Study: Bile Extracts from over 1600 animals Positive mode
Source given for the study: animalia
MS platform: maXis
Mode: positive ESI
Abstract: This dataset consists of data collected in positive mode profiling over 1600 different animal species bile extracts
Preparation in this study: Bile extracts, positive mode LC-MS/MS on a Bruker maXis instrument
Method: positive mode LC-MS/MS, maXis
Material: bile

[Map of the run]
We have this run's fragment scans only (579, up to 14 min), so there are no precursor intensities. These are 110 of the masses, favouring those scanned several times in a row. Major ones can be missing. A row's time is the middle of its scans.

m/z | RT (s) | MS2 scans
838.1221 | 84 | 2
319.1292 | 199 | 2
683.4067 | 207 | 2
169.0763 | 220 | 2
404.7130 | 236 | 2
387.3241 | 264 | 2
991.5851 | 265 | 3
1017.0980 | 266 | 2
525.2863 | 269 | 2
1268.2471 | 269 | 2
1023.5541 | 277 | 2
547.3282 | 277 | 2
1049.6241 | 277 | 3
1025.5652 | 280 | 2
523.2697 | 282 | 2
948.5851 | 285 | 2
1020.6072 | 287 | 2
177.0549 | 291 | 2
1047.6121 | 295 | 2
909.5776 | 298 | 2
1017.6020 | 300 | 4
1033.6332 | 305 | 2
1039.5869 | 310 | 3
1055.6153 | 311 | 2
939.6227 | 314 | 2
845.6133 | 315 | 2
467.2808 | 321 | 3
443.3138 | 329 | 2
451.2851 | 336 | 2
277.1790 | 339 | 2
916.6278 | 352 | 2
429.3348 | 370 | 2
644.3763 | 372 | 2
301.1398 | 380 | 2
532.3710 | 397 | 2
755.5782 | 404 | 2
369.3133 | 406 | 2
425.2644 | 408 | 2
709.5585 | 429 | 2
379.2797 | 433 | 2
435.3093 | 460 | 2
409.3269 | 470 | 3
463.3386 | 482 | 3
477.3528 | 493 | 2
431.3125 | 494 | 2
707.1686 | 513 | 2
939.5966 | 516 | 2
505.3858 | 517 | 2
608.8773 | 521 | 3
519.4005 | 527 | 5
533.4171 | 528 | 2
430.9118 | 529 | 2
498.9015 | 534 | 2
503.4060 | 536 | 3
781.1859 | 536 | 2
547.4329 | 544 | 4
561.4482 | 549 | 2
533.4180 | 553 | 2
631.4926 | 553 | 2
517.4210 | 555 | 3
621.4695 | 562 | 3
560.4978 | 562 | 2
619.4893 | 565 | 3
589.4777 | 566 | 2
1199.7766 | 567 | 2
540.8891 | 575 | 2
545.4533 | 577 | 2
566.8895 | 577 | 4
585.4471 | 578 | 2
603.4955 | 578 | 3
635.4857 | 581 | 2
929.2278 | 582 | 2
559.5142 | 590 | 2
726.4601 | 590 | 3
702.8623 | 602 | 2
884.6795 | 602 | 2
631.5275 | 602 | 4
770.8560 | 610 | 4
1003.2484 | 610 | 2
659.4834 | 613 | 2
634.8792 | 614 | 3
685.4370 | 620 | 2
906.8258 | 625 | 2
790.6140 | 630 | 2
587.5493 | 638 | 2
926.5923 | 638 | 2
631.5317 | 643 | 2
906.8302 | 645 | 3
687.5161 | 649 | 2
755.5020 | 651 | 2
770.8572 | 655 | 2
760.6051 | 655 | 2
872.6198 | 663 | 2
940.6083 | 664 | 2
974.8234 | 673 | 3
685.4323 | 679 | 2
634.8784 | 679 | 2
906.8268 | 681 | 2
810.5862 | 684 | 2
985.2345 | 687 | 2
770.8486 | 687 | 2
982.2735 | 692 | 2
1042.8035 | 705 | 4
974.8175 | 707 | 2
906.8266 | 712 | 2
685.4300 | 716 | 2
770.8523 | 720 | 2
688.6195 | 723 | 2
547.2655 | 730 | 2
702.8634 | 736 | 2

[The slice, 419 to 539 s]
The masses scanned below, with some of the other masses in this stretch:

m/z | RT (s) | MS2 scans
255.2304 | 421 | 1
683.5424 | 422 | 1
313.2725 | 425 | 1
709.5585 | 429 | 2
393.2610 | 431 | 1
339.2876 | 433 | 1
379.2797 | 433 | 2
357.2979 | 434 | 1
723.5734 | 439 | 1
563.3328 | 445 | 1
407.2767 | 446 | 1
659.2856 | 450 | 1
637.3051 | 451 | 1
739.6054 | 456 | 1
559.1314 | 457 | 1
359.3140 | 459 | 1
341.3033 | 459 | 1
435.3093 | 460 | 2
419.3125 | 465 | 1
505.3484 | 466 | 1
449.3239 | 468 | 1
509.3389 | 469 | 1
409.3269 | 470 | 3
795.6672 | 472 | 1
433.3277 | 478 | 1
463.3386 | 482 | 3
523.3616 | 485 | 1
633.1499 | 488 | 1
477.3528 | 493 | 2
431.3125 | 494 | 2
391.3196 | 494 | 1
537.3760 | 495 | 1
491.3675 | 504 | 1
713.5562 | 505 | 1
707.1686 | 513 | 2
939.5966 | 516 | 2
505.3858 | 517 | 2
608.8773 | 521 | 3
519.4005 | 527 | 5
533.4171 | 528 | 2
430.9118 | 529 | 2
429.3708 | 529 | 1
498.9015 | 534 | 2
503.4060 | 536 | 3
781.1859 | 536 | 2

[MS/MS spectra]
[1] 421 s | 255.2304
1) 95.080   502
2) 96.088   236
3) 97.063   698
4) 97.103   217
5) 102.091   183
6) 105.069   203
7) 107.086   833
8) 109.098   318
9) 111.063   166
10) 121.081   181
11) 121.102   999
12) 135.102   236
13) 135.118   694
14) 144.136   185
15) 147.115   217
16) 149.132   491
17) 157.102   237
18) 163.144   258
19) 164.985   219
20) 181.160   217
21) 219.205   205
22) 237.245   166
Ion formula probably C16H31O2+. Some main peaks are unassigned, so the spectrum may be mixed.

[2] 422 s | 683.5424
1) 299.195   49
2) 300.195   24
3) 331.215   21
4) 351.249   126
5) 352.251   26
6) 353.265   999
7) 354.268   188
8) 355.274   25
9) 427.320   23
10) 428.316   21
Ion formula C38H76NaO8+; adduct and structure open.

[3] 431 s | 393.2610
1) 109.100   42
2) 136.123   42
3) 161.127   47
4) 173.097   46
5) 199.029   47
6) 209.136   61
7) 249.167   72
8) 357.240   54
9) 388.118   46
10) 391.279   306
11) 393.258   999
Ion formula probably C21H38NaO5+. Another ion of the same compound would help confirm this.

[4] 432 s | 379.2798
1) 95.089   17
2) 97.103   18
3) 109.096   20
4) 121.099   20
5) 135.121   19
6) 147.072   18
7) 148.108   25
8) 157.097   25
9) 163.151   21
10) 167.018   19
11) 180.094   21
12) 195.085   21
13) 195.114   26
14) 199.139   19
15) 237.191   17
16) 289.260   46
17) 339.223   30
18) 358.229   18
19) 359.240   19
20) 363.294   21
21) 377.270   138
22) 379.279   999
Ion formula C21H40NaO4+; adduct and structure open. Another ion of the same compound would help confirm this.

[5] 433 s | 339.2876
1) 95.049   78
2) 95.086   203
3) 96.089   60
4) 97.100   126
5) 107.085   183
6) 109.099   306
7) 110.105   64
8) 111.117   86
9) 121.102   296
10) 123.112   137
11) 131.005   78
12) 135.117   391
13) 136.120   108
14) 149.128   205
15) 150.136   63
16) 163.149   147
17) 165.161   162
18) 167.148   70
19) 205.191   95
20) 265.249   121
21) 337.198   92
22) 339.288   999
Ion formula C21H39O3+; adduct and structure open. This scan alone may not settle the call.

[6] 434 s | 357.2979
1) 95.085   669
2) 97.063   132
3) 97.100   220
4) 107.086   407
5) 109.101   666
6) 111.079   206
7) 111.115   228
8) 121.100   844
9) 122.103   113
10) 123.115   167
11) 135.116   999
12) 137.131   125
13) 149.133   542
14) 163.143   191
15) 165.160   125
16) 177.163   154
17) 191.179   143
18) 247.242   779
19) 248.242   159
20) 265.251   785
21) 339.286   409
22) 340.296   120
Level 3: C21H40O4 | [M+H]+ | MG 18:1 or isomer. The chain is known only by its carbons and double bonds.
Peak assignments: m/z 95.085 C7H11+ | m/z 97.063 C6H9O+ | m/z 97.100 C7H13+ | m/z 107.086 C8H11+ | m/z 109.101 C8H13+ | m/z 111.115 C8H15+ | m/z 121.100 C9H13+ | m/z 135.116 C10H15+ | m/z 137.131 C10H17+ | m/z 149.133 C11H17+ | m/z 177.163 C13H21+ | m/z 191.179 C14H23+ | m/z 247.242 C18H31+ | m/z 265.251 C18H33O+ (C3H8O3 lost) | m/z 339.286 C21H39O3+ (H2O lost)

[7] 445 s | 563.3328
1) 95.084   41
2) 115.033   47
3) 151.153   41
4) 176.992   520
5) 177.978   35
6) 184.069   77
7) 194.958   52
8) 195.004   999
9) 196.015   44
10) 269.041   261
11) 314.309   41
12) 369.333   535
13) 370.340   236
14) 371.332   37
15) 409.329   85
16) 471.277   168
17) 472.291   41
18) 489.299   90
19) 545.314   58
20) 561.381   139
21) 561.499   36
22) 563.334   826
A weak lead: LPG 20:0, C26H53O9P, [M+Na]+.
Peak assignments: m/z 176.992 C3H7NaO5P+ | m/z 369.333 C23H45O3+ | m/z 563.334 C26H53NaO9P+ precursor

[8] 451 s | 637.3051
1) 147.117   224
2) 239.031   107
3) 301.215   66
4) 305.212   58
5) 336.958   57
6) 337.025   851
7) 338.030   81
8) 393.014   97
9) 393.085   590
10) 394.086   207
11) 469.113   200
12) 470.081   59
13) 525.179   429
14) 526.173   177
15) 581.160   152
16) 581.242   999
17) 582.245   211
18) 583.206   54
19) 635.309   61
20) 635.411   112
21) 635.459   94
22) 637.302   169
Ion formula probably C33H51O8P2+.
Candidates for C33H50O8P2 [M+H]+, with the chance of each: 0.47 CC(C)(C)c1ccc(OP2(=O)OCC3(CO2)COP(=O)(Oc2ccc(C(C)(C)C)cc2C(C)(C)C)OC3)c(C(C)(C)C)c1 | 0.53 none of these
Peak assignments: m/z 147.117 C11H15+ | m/z 301.215 C20H29O2+ | m/z 305.212 C19H29O3+ | m/z 393.085 C15H23O8P2+ | m/z 469.113 C21H27O8P2+ | m/z 525.179 C25H35O8P2+ | m/z 581.242 C29H43O8P2+ (C4H8 lost) | m/z 637.302 C33H51O8P2+ precursor

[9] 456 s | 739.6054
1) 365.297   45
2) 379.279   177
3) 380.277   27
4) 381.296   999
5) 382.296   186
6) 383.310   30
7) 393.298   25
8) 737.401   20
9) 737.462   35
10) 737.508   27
Ion formula C42H84NaO8+; adduct and structure open.
Peak assignments: m/z 379.279 C21H40NaO4+

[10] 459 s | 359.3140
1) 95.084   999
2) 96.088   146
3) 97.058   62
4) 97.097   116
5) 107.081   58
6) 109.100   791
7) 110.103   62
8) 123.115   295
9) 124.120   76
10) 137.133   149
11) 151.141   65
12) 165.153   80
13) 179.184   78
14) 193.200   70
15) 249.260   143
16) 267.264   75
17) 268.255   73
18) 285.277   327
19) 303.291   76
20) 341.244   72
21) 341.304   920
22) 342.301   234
A weak lead: MG 18:0, C21H42O4, [M+H]+. This scan alone may not settle the call.
Peak assignments: m/z 95.084 C7H11+ | m/z 109.100 C8H13+ | m/z 137.133 C10H17+ | m/z 285.277 C18H37O2+ (C3H6O2 lost) | m/z 303.291 C18H39O3+ (C3H4O lost) | m/z 341.304 C21H41O3+ (H2O lost)

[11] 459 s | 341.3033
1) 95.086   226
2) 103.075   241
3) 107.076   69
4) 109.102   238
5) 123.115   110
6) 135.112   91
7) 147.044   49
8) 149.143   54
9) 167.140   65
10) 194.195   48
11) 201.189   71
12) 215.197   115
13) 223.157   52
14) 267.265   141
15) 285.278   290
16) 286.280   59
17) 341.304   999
Comes out with scan 10, and the two masses fit one molecule, C21H42O4, as [M+H]+ there and [M+H-H2O]+ here. That would make the ion C21H41O3+.
Peak assignments: m/z 95.086 C7H11+ | m/z 103.075 C5H11O2+ | m/z 109.102 C8H13+ | m/z 123.115 C9H15+ | m/z 267.265 C18H35O+ (C3H6O2 lost) | m/z 285.278 C18H37O2+ (C3H4O lost) | m/z 341.304 C21H41O3+ precursor

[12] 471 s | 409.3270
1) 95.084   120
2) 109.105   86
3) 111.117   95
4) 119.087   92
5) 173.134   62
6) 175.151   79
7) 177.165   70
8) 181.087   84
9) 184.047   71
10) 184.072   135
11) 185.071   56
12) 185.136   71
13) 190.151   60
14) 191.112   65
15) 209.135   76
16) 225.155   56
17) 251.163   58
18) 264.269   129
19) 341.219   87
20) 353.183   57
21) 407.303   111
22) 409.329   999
Ion formula probably C21H47NO4P+. The selected precursor is its M+1 isotope peak.

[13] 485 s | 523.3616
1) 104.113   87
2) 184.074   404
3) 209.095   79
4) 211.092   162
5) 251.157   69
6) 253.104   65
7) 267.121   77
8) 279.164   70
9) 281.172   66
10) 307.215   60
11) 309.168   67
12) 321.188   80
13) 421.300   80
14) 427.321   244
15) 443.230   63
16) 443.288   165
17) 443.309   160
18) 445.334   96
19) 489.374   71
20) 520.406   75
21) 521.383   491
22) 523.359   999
Mass differences fit H2S to 489.374. No formula scored well. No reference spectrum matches.

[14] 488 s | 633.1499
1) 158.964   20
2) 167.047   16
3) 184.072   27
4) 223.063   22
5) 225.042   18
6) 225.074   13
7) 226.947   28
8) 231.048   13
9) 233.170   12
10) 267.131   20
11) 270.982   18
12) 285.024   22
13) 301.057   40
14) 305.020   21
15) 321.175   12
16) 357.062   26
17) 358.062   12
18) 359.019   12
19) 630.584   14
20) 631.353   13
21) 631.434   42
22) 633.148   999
Likely siloxane background ion. This scan alone may not settle the call.

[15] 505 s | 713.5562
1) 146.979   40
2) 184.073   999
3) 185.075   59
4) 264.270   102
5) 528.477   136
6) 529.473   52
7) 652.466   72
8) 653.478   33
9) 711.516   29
Probably SM 35:3;O2, C40H77N2O6P, as [M+H]+.
Peak assignments: m/z 184.073 C5H15NO4P+ | m/z 264.270 C18H34N+ | m/z 528.477 C35H62NO2+

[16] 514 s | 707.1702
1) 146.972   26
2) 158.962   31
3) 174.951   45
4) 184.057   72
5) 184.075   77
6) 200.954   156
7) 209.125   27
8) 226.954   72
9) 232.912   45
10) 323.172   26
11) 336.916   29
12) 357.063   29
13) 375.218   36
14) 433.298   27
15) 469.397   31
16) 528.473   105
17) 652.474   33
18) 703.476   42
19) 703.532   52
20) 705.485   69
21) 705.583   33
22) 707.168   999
Likely siloxane background ion. This scan alone may not settle the call.

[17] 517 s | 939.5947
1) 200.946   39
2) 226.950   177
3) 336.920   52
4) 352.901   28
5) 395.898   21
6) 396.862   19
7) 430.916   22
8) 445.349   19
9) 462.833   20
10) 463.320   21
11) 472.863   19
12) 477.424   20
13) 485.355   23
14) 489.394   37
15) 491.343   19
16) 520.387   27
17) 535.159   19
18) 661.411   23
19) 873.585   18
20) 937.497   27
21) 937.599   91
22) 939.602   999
Ion formula probably C51H88O13P+. This scan alone may not settle the call.

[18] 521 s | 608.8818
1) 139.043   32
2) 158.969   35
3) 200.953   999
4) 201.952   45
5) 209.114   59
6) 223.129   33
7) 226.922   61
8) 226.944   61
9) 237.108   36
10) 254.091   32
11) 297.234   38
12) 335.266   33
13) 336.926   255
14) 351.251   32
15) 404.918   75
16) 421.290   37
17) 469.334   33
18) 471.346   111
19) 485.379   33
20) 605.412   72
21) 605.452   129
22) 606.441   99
Likely inorganic or metal-containing ion. This scan alone may not settle the call.

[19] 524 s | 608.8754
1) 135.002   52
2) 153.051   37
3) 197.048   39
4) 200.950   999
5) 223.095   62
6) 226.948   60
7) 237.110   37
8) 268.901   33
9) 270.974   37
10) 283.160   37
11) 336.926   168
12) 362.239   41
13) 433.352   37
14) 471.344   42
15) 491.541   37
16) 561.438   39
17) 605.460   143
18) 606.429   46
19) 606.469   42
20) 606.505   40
Likely inorganic or metal-containing ion.

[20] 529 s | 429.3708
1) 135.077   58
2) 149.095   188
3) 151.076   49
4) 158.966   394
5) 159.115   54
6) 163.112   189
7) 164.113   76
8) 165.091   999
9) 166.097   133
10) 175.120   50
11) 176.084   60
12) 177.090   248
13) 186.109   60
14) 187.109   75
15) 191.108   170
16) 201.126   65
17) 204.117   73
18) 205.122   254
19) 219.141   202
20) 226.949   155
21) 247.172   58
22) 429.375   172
Ion formula C29H49O2+; adduct and structure open.
Peak assignments: m/z 149.095 C10H13O+ | m/z 151.076 C9H11O2+ | m/z 159.115 C12H15+ | m/z 163.112 C11H15O+ | m/z 165.091 C10H13O2+ | m/z 177.090 C11H13O2+ | m/z 191.108 C12H15O2+ | m/z 201.126 C14H17O+ | m/z 205.122 C13H17O2+ | m/z 429.375 C29H49O2+ precursor

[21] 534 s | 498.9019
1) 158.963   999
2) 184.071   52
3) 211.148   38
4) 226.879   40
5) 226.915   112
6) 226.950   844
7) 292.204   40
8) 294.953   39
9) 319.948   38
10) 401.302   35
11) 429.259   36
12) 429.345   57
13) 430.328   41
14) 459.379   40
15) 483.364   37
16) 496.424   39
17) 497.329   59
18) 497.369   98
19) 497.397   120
Likely salt cluster ion. This scan alone may not settle the call.

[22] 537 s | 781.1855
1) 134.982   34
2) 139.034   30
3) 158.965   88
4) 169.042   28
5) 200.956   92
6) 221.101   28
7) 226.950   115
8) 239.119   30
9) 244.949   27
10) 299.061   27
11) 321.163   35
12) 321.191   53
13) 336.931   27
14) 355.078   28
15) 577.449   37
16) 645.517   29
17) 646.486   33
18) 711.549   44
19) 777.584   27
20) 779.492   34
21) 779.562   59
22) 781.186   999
Likely siloxane background ion. This scan alone may not settle the call.

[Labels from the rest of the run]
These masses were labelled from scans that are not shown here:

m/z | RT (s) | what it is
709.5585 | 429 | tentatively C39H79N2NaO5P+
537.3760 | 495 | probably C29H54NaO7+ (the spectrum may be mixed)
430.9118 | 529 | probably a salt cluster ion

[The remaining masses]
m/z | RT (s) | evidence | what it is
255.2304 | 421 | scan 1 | tentatively C16H31O2+ (the spectrum may be mixed)
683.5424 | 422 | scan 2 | C38H76NaO8+
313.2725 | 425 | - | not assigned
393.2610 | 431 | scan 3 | tentatively C21H38NaO5+
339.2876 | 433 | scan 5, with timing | probably [M+H-H2O]+ of the molecule that gives 357.2979 (tentatively MG 18:1 or an isomer)
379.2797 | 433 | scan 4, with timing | probably [M+Na]+ of the molecule that gives 357.2979 (tentatively MG 18:1 or an isomer)
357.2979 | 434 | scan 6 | tentatively MG 18:1 or an isomer, C21H40O4 [M+H]+
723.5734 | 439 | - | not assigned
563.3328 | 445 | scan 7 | tentatively LPG 20:0, C26H53O9P [M+Na]+
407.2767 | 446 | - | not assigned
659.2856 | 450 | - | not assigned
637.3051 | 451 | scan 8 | tentatively C33H51O8P2+
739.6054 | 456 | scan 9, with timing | probably [2M+Na]+ of the molecule that gives 359.3140 (tentatively MG 18:0)
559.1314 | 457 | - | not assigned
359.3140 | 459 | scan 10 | tentatively MG 18:0, C21H42O4 [M+H]+
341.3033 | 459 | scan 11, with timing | probably [M+H-H2O]+ of the molecule that gives 359.3140 (tentatively MG 18:0)
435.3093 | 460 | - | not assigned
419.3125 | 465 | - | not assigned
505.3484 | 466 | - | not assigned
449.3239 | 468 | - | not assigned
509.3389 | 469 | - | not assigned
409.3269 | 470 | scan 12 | perhaps an isotope peak of C21H47NO4P+
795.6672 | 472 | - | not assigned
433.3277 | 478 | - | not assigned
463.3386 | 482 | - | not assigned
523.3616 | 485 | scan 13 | not assigned
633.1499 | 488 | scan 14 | probably a siloxane background ion
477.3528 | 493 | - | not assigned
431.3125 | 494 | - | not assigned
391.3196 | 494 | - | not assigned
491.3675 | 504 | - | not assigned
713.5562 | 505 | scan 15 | likely SM 35:3;O2, C40H77N2O6P [M+H]+
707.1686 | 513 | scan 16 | probably a siloxane background ion
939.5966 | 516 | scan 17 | tentatively C51H88O13P+
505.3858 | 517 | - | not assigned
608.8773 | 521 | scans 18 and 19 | probably an inorganic or metal-containing ion
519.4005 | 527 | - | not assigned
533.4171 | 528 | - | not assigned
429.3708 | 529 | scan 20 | C29H49O2+
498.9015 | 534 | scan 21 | probably a salt cluster ion
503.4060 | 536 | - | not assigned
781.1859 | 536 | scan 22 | probably a siloxane background ion

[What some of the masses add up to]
- At 434 s, 3 masses probably come from one molecule, tentatively MG 18:1 or an isomer (C21H40O4): 357.2979 [M+H]+, 379.2797 [M+Na]+ and 339.2876 [M+H-H2O]+.
- At 459 s, 3 masses probably come from one molecule, tentatively MG 18:0 (C21H42O4): 359.3140 [M+H]+, 341.3033 [M+H-H2O]+ and 739.6054 [2M+Na]+.